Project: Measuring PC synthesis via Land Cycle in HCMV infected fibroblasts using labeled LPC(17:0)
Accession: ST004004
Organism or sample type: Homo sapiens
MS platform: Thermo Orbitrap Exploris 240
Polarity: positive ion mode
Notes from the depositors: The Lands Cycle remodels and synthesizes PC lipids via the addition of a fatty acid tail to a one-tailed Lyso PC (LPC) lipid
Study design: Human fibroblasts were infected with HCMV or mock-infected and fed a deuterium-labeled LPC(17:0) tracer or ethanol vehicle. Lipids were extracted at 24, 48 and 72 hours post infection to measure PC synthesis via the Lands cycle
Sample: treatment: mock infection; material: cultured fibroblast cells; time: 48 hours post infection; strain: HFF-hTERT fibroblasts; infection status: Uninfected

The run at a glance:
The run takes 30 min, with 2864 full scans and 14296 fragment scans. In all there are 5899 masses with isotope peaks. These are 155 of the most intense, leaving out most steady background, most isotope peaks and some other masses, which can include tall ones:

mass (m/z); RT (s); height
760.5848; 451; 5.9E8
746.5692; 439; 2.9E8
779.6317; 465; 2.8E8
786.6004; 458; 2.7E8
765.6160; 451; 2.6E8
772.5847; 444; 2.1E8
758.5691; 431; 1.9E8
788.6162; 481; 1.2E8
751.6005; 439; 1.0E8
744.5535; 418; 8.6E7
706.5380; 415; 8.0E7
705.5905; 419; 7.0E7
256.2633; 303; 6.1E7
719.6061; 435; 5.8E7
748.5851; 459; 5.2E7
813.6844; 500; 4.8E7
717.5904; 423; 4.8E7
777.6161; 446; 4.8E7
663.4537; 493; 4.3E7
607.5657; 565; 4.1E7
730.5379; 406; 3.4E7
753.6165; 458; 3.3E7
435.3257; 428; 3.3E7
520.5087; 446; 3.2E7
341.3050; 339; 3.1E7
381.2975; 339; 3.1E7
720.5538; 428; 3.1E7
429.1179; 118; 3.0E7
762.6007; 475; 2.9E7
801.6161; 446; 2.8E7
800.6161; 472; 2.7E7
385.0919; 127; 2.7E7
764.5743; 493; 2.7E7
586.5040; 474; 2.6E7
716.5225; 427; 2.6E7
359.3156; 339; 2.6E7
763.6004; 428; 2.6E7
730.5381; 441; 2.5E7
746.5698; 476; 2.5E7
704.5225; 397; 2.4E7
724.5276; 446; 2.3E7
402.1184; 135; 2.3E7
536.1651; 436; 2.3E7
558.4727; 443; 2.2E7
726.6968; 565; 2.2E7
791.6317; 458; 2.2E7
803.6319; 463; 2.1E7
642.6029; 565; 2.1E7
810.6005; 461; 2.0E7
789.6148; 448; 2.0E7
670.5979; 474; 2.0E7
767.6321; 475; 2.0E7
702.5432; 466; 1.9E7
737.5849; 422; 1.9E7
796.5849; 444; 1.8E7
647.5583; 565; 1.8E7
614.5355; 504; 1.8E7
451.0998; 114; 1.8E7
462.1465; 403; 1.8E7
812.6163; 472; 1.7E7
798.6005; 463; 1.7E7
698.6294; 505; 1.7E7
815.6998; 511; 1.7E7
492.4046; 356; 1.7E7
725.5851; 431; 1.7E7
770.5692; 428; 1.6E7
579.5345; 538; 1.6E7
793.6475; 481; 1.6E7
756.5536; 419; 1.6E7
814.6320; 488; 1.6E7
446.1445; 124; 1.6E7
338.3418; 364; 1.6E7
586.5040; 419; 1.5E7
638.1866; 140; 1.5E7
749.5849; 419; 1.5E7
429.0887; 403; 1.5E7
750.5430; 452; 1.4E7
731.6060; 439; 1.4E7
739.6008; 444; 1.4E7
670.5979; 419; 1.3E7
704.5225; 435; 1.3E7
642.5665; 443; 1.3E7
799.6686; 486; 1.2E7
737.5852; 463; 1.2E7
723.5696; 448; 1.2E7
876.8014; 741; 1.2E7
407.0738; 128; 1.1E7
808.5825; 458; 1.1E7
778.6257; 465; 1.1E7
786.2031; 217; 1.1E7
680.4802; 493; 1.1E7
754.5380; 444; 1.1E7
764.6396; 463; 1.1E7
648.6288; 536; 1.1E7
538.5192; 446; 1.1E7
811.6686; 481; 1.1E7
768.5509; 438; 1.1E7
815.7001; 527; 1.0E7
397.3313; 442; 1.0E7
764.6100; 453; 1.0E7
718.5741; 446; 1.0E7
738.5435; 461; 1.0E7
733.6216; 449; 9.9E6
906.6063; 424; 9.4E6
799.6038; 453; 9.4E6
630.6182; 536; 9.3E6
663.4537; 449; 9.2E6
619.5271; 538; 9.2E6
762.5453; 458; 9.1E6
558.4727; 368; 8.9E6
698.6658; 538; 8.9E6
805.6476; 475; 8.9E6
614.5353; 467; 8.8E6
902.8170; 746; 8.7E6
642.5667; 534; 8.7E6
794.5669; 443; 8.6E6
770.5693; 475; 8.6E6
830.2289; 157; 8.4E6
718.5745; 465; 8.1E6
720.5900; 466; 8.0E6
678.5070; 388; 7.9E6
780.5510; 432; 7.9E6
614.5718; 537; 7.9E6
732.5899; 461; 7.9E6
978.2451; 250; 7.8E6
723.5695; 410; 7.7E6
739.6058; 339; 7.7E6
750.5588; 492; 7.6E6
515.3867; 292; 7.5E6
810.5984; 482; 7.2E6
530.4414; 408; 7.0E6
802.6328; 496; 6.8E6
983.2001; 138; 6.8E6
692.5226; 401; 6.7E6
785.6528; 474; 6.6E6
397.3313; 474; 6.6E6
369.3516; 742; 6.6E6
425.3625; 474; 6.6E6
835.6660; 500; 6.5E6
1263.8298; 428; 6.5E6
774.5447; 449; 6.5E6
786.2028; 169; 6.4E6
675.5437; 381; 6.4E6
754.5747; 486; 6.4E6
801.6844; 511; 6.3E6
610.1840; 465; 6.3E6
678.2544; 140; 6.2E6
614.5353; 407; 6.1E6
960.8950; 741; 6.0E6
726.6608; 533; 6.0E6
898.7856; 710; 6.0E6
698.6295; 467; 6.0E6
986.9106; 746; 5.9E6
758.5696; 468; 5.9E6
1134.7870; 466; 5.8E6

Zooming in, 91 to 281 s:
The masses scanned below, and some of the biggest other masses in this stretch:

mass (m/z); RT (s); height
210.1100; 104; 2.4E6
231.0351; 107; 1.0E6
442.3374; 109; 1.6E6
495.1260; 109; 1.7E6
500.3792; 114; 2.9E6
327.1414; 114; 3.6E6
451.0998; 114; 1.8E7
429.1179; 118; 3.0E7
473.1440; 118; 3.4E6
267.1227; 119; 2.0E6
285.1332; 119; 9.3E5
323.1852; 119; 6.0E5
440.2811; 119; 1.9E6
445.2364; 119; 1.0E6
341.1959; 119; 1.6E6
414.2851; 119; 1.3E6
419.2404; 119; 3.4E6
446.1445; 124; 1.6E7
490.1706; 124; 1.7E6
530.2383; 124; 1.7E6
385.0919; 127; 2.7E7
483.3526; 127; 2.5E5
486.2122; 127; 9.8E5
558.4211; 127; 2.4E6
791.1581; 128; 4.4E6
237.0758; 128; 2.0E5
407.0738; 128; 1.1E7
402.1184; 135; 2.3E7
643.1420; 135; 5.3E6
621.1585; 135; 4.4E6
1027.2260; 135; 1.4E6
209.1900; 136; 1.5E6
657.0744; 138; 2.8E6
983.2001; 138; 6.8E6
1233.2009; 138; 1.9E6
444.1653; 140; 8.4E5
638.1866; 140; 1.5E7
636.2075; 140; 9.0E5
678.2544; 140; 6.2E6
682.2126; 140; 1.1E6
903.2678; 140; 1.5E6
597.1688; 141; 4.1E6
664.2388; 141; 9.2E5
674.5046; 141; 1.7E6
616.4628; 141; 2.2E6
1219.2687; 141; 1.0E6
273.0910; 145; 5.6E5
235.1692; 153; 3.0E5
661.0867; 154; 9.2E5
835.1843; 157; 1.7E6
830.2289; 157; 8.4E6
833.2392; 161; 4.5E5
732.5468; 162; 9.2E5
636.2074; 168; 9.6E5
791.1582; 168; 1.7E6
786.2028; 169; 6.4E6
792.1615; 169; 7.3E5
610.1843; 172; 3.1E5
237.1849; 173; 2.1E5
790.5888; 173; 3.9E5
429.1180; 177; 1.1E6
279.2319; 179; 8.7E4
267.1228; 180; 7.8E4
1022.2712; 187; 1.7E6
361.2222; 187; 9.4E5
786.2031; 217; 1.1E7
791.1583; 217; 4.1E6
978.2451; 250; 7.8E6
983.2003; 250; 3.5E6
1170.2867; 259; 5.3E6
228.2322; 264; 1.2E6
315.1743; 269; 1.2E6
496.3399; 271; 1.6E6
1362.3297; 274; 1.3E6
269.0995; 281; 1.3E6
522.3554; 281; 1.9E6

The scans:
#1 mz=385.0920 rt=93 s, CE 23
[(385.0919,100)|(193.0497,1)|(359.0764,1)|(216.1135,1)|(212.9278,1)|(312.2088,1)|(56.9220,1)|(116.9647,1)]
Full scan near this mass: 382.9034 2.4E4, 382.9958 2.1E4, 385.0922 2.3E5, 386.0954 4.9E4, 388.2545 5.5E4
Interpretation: Ion formula probably C20H17O8+. A better scan would help confirm this.

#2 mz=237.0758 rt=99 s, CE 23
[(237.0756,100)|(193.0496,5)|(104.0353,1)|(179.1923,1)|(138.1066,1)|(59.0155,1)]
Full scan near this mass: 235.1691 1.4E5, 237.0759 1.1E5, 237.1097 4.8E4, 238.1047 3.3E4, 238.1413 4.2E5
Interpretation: Ion formula C12H13O5+; adduct and structure open. A better scan would help confirm this.
Peak assignments:
193.0496 C10H9O4+ loss of C2H4O
237.0756 C12H13O5+ precursor
Chance of each structure:
Bis(2-Hydroxyethyl) terephthalate, O=C(OCCO)c1ccc(C(=O)OCCO)cc1 as [M+H-H2O]+ (23%)
O=C1OCCOCCOC(=O)c2ccccc21 as [M+H]+ (7%)
O=C1OCCOCCOC(=O)c2cccc1c2 as [M+H]+ (6%)
O=C1OCCOCCOC(=O)c2ccc1cc2 as [M+H]+ (6%)
something else (58%)

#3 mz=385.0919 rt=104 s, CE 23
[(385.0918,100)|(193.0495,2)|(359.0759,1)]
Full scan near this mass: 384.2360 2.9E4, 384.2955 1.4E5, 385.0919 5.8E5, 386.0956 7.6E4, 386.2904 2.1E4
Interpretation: Ion formula probably C20H17O8+. A better scan would help confirm this.
Peak assignments:
193.0495 C10H9O4+
359.0759 C18H15O8+ loss of C2H2
385.0918 C20H17O8+ precursor

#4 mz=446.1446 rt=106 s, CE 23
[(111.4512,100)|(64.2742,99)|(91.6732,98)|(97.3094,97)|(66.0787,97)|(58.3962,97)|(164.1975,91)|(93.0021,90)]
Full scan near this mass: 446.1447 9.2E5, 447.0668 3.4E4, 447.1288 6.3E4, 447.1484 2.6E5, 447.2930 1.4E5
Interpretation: Ion formula probably C22H24NO9+. This ion alone may not settle the call. Some main peaks are unassigned, so the spectrum may be mixed.

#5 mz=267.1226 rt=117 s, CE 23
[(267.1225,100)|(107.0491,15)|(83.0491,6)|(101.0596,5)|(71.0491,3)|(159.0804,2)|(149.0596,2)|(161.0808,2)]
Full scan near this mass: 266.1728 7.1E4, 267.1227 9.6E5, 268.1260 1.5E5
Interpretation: Ion formula C14H19O5+; adduct and structure open.
Peak assignments:
71.0491 C4H7O+
83.0491 C5H7O+
101.0596 C5H9O2+
107.0491 C7H7O+
149.0596 C9H9O2+
159.0804 C11H11O+
161.0808 C7H13O4+
267.1225 C14H19O5+ precursor

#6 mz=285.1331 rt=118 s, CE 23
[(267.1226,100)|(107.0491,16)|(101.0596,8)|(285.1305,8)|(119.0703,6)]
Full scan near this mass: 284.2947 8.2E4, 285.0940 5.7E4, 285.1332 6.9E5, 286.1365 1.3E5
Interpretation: Ion C14H21O6+, likely [M+H]+ of C14H20O6; structure open. Likely class: Fatty Acyls.
Peak assignments:
101.0596 C5H9O2+
107.0491 C7H7O+
119.0703 C5H11O3+
267.1226 C14H19O5+ loss of H2O
285.1305 C14H21O6+ precursor
Chance of each structure for C14H20O6 [M+H]+:
O=C(CCc1ccc(O)cc1)OCC(CO)(CO)CO (in silico) (21%)
something else (79%)

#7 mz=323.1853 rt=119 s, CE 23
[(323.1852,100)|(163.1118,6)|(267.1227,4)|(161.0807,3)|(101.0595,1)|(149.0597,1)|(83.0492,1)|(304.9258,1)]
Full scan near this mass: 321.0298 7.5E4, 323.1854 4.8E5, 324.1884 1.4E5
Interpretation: Ion formula probably C18H27O5+.
Peak assignments:
83.0492 C5H7O+
101.0595 C5H9O2+
149.0597 C9H9O2+
161.0807 C7H13O4+
163.1118 C11H15O+
267.1227 C14H19O5+ loss of C4H8
323.1852 C18H27O5+ precursor

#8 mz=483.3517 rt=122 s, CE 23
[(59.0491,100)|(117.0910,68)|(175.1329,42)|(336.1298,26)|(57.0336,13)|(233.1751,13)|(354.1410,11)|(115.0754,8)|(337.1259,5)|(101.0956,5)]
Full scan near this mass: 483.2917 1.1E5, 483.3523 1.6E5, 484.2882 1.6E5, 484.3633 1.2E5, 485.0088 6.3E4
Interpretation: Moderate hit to PPG (8), CC(O)COC(C)COC(C)COC(C)COC(C)COC(C)COC(C)COC(C)CO; C24H50O9 as [M+H]+. The formula is firmer than the structure. Belongs to Organooxygen compounds.
Peak assignments:
57.0336 C3H5O+
59.0491 C3H7O+
101.0956 C6H13O+
115.0754 C6H11O2+
117.0910 C6H13O2+
175.1329 C9H19O3+
233.1751 C12H25O4+

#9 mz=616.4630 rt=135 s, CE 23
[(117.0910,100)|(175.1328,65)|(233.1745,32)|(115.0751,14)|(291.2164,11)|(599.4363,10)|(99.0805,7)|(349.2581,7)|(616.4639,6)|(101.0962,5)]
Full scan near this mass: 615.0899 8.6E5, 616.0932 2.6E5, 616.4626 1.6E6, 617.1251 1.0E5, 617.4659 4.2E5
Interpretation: PPG (10), CC(O)COC(C)COC(C)COC(C)COC(C)COC(C)COC(C)COC(C)COC(C)COC(C)CO or a close isomer (C30H62O11, [M+NH4]+). Likely class: Organooxygen compounds.
Peak assignments:
99.0805 C6H11O+
101.0962 C6H13O+
115.0751 C6H11O2+
117.0910 C6H13O2+
175.1328 C9H19O3+
233.1745 C12H25O4+
291.2164 C15H31O5+
599.4363 C30H63O11+ loss of NH3
616.4639 C30H66NO11+ precursor
Chance of each structure for C30H62O11 [M+NH4]+:
PPG (10), CC(O)COC(C)COC(C)COC(C)COC(C)COC(C)COC(C)COC(C)COC(C)COC(C)CO (47%)
CC(O)COC(C)COC(C)COC(C)COC(C)COCC(C)OCC(C)OCC(C)OCC(C)OCC(C)O (10%)
something else (43%)

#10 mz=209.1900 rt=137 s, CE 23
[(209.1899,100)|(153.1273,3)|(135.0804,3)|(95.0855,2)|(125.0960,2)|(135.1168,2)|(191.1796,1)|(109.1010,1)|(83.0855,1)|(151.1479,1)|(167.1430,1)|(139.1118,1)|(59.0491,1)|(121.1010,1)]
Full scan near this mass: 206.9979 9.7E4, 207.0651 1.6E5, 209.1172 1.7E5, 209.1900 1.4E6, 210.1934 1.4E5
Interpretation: Ion formula C14H25O+; adduct and structure open.
Peak assignments:
59.0491 C3H7O+
83.0855 C6H11+
95.0855 C7H11+
109.1010 C8H13+
121.1010 C9H13+ loss of C5H12O
125.0960 C8H13O+ loss of C6H12
135.1168 C10H15+ loss of C4H10O
139.1118 C9H15O+ loss of C5H10
151.1479 C11H19+ loss of C3H6O
153.1273 C10H17O+ loss of C4H8
167.1430 C11H19O+ loss of C3H6
191.1796 C14H23+ loss of H2O
209.1899 C14H25O+ precursor

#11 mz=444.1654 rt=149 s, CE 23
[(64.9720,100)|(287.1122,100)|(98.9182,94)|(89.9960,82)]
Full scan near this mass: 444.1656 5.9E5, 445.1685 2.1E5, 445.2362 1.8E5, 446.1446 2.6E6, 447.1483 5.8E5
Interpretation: Ion formula probably C23H26NO8+.

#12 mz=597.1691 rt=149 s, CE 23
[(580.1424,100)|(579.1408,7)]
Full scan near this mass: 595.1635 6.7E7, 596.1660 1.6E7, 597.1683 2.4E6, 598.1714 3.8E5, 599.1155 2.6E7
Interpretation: Precursor loses NH3 to 580.1424. Formula candidates: C27H30N2NaO12+ 0.59; C33H29N2O7S+ 0.31. The first would be C27H30N2O12 as [M+Na]+. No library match.

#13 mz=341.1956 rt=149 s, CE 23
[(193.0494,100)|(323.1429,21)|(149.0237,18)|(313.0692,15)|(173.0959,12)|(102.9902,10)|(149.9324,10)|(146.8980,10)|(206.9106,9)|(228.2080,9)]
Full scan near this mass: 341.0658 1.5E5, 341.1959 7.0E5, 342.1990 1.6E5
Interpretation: Ion formula probably C18H29O6+. This ion alone may not settle the call.

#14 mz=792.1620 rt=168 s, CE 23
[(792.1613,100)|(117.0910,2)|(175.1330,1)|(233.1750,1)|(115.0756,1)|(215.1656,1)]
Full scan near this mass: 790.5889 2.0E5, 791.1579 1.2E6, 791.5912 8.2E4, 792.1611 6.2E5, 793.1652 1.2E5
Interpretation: No formula scored well. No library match.

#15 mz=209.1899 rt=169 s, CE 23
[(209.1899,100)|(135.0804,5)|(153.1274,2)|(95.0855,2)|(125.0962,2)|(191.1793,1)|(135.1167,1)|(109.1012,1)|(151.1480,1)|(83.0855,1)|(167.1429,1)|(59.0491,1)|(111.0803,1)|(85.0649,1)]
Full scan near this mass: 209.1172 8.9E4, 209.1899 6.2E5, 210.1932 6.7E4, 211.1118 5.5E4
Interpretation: Ion formula C14H25O+; adduct and structure open.
Peak assignments:
59.0491 C3H7O+
83.0855 C6H11+
85.0649 C5H9O+
95.0855 C7H11+
109.1012 C8H13+
111.0803 C7H11O+ loss of C7H14
125.0962 C8H13O+ loss of C6H12
135.1167 C10H15+ loss of C4H10O
151.1480 C11H19+ loss of C3H6O
153.1274 C10H17O+ loss of C4H8
167.1429 C11H19O+ loss of C3H6
191.1793 C14H23+ loss of H2O
209.1899 C14H25O+ precursor

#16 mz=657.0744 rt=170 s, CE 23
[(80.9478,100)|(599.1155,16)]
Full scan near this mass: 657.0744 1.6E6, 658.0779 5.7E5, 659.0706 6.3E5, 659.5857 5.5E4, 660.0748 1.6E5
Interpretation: Likely inorganic or metal-containing ion. A better scan would help confirm this.

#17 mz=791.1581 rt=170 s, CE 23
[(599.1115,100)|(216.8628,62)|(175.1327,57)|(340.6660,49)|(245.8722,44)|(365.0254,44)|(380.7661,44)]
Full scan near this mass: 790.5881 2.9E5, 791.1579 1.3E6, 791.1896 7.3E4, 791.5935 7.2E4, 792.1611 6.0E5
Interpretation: Ion formula probably C40H32NaO16+. This ion alone may not settle the call.

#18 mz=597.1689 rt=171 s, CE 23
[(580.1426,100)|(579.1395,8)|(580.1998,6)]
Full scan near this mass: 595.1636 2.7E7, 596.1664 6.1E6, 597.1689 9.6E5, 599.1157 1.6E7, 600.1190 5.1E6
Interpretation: Precursor loses NH3 to 580.1426. Formula candidates: C33H29N2O7S+ 0.57; C27H30N2NaO12+ 0.19. The first would be C33H25NO7S as [M+NH4]+. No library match.

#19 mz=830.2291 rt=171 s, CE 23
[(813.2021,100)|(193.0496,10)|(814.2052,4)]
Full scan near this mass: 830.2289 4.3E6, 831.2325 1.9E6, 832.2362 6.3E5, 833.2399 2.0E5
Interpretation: [M+NH4]+ of C42H36O17; best candidate, uncertain: O=C1OCCOCCOC(=O)c2ccc(cc2)C(=O)OCCOC(=O)c2ccc(cc2)C(=O)OCCOC(=O)c2ccc(cc2)C(=O)OCCOC(=O)c2ccc1cc2.
Peak assignments:
193.0496 C10H9O4+
813.2021 C42H37O17+ loss of NH3
Chance of each structure for C42H36O17 [M+NH4]+:
O=C1OCCOCCOC(=O)c2ccc(cc2)C(=O)OCCOC(=O)c2ccc(cc2)C(=O)OCCOC(=O)c2ccc(cc2)C(=O)OCCOC(=O)c2ccc1cc2 (54%)
something else (46%)

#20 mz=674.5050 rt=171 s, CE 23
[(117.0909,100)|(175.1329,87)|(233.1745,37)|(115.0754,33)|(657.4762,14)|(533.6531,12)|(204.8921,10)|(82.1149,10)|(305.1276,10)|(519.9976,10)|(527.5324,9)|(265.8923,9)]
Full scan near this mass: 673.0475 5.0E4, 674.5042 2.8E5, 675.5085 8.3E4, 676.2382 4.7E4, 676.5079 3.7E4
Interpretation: [M+NH4]+ of C33H68O12; best candidate, uncertain: PPG (11), CC(O)COC(C)COC(C)COC(C)COC(C)COC(C)COC(C)COC(C)COC(C)COC(C)COC(C)CO. Likely class: Organooxygen compounds.
Peak assignments:
115.0754 C6H11O2+
117.0909 C6H13O2+
175.1329 C9H19O3+
233.1745 C12H25O4+
657.4762 C33H69O12+ loss of NH3
Chance of each structure for C33H68O12 [M+NH4]+:
PPG (11), CC(O)COC(C)COC(C)COC(C)COC(C)COC(C)COC(C)COC(C)COC(C)COC(C)COC(C)CO (68%)
something else (32%)

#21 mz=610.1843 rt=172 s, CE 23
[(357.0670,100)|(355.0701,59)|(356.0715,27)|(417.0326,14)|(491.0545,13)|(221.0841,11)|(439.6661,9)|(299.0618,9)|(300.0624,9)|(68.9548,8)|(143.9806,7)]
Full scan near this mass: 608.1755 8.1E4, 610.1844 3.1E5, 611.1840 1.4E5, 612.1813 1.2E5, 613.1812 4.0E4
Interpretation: Likely siloxane background ion. A better scan would help confirm this.

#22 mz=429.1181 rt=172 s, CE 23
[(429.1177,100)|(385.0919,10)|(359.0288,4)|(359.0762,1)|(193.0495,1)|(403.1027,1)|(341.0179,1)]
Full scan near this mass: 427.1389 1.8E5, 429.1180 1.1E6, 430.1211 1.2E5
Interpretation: Likely siloxane background ion. A better scan would help confirm this.

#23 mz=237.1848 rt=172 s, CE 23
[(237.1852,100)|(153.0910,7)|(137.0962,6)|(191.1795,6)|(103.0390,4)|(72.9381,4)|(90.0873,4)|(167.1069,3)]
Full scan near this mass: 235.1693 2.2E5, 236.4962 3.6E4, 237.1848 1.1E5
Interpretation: Ion formula C15H25O2+; adduct and structure open.
Peak assignments:
137.0962 C9H13O+
153.0910 C9H13O2+ loss of C6H12
167.1069 C10H15O2+ loss of C5H10
191.1795 C14H23+ loss of CH2O2
237.1852 C15H25O2+ precursor
Chance of each structure for C15H24O2 [M+H]+:
1-O-Hexyl-2,3,5-trimethylhydroquinone, CCCCCCOc1cc(C)c(O)c(C)c1C (20%)
something else (80%)

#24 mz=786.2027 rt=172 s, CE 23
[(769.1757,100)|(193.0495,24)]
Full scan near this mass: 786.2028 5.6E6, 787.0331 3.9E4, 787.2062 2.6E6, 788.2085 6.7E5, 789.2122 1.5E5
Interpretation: Likely O=C1OCCOC(=O)c2ccc(cc2)C(=O)OCCOC(=O)c2ccc(cc2)C(=O)OCCOC(=O)c2ccc(cc2)C(=O)OCCOC(=O)c2ccc1cc2 (C40H32O16, [M+NH4]+).
Peak assignments:
193.0495 C10H9O4+
769.1757 C40H33O16+ loss of NH3
Chance of each structure for C40H32O16 [M+NH4]+:
O=C1OCCOC(=O)c2ccc(cc2)C(=O)OCCOC(=O)c2ccc(cc2)C(=O)OCCOC(=O)c2ccc(cc2)C(=O)OCCOC(=O)c2ccc1cc2 (72%)
something else (28%)

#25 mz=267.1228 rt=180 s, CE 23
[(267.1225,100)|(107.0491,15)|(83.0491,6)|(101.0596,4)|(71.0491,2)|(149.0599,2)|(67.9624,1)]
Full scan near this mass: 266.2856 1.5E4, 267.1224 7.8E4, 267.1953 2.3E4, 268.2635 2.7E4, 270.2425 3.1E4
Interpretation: Ion formula C14H19O5+; adduct and structure open.
Peak assignments:
71.0491 C4H7O+
83.0491 C5H7O+
101.0596 C5H9O2+
107.0491 C7H7O+
149.0599 C9H9O2+
267.1225 C14H19O5+ precursor

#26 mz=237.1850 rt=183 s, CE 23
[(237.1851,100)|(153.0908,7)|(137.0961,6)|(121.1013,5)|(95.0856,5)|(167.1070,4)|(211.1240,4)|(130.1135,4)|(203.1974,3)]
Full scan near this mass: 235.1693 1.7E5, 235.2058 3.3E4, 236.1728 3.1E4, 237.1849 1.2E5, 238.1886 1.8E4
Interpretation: Ion formula C15H25O2+; adduct and structure open.
Peak assignments:
95.0856 C7H11+
121.1013 C9H13+
137.0961 C9H13O+
153.0908 C9H13O2+ loss of C6H12
167.1070 C10H15O2+ loss of C5H10
237.1851 C15H25O2+ precursor
Chance of each structure for C15H24O2 [M+H]+:
CCC(CC)C1(C)C=C2OC(=O)C(C)C2CC1 (14%)
something else (86%)

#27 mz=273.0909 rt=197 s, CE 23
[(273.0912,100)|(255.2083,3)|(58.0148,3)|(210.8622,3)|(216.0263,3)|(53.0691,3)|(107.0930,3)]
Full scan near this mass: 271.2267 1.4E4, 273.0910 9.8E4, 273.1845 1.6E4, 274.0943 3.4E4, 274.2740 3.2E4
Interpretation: Ion formula probably C19H13O2+. A better scan would help confirm this.

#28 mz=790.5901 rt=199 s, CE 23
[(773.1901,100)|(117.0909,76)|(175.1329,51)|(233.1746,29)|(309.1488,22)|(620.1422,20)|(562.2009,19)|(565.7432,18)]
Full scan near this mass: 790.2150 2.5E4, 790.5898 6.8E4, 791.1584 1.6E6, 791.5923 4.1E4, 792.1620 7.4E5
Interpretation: Ion formula probably C39H84NO14+. A better scan would help confirm this. The spectrum may be mixed.
Peak assignments:
117.0909 C6H13O2+
175.1329 C9H19O3+
233.1746 C12H25O4+
309.1488 C20H21O3+

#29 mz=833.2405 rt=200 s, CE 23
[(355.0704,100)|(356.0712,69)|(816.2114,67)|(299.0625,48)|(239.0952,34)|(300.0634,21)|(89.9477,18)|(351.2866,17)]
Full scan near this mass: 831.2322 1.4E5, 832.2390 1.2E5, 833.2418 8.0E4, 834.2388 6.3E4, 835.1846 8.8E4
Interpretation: Likely siloxane background ion.

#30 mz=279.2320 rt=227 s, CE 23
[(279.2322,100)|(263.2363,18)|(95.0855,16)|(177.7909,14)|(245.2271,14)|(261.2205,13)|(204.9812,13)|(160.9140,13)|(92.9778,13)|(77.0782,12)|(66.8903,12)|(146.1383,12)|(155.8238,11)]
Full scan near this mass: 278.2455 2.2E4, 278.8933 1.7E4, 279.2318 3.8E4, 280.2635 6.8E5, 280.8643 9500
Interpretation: Ion formula C18H31O2+; adduct and structure open.

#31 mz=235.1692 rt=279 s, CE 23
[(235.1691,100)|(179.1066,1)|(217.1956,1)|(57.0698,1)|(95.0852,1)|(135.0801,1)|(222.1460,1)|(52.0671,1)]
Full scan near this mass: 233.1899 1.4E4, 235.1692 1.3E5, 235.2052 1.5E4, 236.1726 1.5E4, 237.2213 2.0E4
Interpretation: Ion C15H23O2+, likely [M+H]+ of C15H22O2; structure open.
Peak assignments:
57.0698 C4H9+
95.0852 C7H11+
135.0801 C9H11O+
179.1066 C11H15O2+ loss of C4H8
235.1691 C15H23O2+ precursor
Chance of each structure for C15H22O2 [M+H]+:
3,5-Ditert-butyl-4-hydroxybenzaldehyde, CC(C)(C)c1cc(C=O)cc(C(C)(C)C)c1O (38%)
3,5-Di-tert-butylsalicylaldehyde, CC(C)(C)c1cc(C=O)c(O)c(C(C)(C)C)c1 (13%)
something else (49%)

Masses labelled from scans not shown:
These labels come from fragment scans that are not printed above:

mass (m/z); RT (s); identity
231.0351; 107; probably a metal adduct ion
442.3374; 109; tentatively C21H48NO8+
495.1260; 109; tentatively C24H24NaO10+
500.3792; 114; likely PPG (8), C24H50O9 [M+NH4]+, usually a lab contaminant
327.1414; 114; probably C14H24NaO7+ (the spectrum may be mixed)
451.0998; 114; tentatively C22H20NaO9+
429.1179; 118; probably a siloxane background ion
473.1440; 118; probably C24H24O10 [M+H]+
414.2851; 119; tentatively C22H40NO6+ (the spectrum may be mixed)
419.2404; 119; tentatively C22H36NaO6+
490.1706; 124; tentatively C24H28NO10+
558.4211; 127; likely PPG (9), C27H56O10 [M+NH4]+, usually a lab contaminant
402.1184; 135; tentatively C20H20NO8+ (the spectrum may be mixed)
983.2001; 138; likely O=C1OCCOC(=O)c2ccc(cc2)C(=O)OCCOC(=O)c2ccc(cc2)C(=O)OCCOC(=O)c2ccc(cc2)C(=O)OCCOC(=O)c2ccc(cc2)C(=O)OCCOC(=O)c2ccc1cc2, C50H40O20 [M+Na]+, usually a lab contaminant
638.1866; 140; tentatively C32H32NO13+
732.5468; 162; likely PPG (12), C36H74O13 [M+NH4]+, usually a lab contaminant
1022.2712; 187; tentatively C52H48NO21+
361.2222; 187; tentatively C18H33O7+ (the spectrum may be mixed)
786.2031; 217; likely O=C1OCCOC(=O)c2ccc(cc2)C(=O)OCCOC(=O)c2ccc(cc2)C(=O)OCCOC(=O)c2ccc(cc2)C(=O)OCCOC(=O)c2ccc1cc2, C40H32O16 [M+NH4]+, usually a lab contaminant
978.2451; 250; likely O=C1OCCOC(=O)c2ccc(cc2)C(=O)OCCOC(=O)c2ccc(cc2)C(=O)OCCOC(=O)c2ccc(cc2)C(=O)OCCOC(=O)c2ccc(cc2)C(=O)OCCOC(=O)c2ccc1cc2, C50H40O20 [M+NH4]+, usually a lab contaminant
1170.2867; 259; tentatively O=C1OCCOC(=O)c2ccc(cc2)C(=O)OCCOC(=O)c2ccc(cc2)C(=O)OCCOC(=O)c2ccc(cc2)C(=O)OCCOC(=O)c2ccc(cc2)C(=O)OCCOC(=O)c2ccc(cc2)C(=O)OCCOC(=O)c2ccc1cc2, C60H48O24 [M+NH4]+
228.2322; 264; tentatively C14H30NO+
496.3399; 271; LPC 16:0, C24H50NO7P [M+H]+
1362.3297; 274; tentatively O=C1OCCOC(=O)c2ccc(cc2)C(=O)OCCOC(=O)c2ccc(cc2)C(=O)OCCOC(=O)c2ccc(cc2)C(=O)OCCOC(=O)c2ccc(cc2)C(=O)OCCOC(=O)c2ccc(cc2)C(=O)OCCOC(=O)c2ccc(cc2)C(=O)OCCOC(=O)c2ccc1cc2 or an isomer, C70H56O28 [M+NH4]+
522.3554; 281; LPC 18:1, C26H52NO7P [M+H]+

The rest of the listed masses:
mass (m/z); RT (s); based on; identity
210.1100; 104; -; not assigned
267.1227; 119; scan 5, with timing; probably [M+H-H2O]+ of the molecule that gives 285.1332 (C14H20O6)
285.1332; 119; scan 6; probably C14H20O6 [M+H]+
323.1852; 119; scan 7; tentatively C18H27O5+
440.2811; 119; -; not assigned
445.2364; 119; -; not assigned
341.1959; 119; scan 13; tentatively C18H29O6+
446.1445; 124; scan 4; tentatively C22H24NO9+ (the spectrum may be mixed)
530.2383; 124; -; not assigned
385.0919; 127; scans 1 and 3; tentatively C20H17O8+, which with 407.0738 and 791.1581 fits [M+H]+ of C20H16O8
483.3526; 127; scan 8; tentatively PPG (8) or an isomer, C24H50O9 [M+H]+, usually a lab contaminant
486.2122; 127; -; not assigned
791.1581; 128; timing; probably [2M+Na]+ of the molecule that gives 385.0919 (tentatively C20H16O8)
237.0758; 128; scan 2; probably C12H13O5+
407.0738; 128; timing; probably [M+Na]+ of the molecule that gives 385.0919 (tentatively C20H16O8)
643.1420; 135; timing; probably [M+Na]+ of the molecule that gives 638.1866 (tentatively C32H28O13)
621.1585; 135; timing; probably [M+H]+ of the molecule that gives 638.1866 (tentatively C32H28O13)
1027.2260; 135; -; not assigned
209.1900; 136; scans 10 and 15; C14H25O+
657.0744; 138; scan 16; probably an inorganic or metal-containing ion
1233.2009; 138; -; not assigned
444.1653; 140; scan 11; tentatively C23H26NO8+
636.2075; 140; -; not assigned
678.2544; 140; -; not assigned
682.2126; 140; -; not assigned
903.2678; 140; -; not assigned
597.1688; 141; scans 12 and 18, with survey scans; probably an isotope peak of 594.1602
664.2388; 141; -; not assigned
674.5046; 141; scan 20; tentatively PPG (11), C33H68O12 [M+NH4]+, usually a lab contaminant
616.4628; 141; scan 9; PPG (10) or an isomer, C30H62O11 [M+NH4]+, usually a lab contaminant
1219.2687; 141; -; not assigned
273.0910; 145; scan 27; tentatively C19H13O2+
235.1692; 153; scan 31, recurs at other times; probably C15H22O2 [M+H]+ (perhaps background, or a peak's tail)
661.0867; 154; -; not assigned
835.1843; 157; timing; probably [M+Na]+ of the molecule that gives 830.2289 (C42H36O17), usually a lab contaminant
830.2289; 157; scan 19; tentatively O=C1OCCOCCOC(=O)c2ccc(cc2)C(=O)OCCOC(=O)c2ccc(cc2)C(=O)OCCOC(=O)c2ccc(cc2)C(=O)OCCOC(=O)c2ccc1cc2, C42H36O17 [M+NH4]+, usually a lab contaminant
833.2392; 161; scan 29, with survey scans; probably an isotope peak of 830.2289
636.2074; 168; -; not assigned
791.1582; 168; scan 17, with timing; probably [M+Na]+ of the molecule that gives 786.2028 (C40H32O16), usually a lab contaminant
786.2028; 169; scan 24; likely O=C1OCCOC(=O)c2ccc(cc2)C(=O)OCCOC(=O)c2ccc(cc2)C(=O)OCCOC(=O)c2ccc(cc2)C(=O)OCCOC(=O)c2ccc1cc2, C40H32O16 [M+NH4]+, usually a lab contaminant
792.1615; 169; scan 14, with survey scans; probably an isotope peak of 791.1582
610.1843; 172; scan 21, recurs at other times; probably a siloxane background ion (perhaps background, or a peak's tail)
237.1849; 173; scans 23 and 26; C15H25O2+
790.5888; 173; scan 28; tentatively C39H84NO14+ (the spectrum may be mixed)
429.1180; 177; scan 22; probably a siloxane background ion
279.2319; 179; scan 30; probably C18H31O2+
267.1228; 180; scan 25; C14H19O5+
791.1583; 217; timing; probably [M+Na]+ of the molecule that gives 786.2031 (C40H32O16), usually a lab contaminant
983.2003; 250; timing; probably [M+Na]+ of the molecule that gives 978.2451 (C50H40O20), usually a lab contaminant
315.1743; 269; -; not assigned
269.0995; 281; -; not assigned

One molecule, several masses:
- At 119 s, 2 masses probably come from one molecule, C14H20O6: 285.1332 [M+H]+ and 267.1227 [M+H-H2O]+.
- At 127 s, 3 masses probably come from one molecule, C20H16O8: 385.0919 [M+H]+, 407.0738 [M+Na]+ and 791.1581 [2M+Na]+.
- At 140 s, 3 masses probably come from one molecule, C32H28O13: 638.1866 [M+NH4]+, 621.1585 [M+H]+ and 643.1420 [M+Na]+.
- At 157 s, 2 masses probably come from one molecule, tentatively O=C1OCCOCCOC(=O)c2ccc(cc2)C(=O)OCCOC(=O)c2ccc(cc2)C(=O)OCCOC(=O)c2ccc(cc2)C(=O)OCCOC(=O)c2ccc1cc2 (C42H36O17), usually a lab contaminant: 830.2289 [M+NH4]+ and 835.1843 [M+Na]+.
- At 169 s, 2 masses probably come from one molecule, likely O=C1OCCOC(=O)c2ccc(cc2)C(=O)OCCOC(=O)c2ccc(cc2)C(=O)OCCOC(=O)c2ccc(cc2)C(=O)OCCOC(=O)c2ccc1cc2 (C40H32O16), usually a lab contaminant: 786.2028 [M+NH4]+ and 791.1582 [M+Na]+.
- At 217 s, 2 masses probably come from one molecule, likely O=C1OCCOC(=O)c2ccc(cc2)C(=O)OCCOC(=O)c2ccc(cc2)C(=O)OCCOC(=O)c2ccc(cc2)C(=O)OCCOC(=O)c2ccc1cc2 (C40H32O16), usually a lab contaminant: 786.2031 [M+NH4]+ and 791.1583 [M+Na]+.
- At 250 s, 2 masses probably come from one molecule, likely O=C1OCCOC(=O)c2ccc(cc2)C(=O)OCCOC(=O)c2ccc(cc2)C(=O)OCCOC(=O)c2ccc(cc2)C(=O)OCCOC(=O)c2ccc(cc2)C(=O)OCCOC(=O)c2ccc1cc2 (C50H40O20), usually a lab contaminant: 978.2451 [M+NH4]+ and 983.2003 [M+Na]+.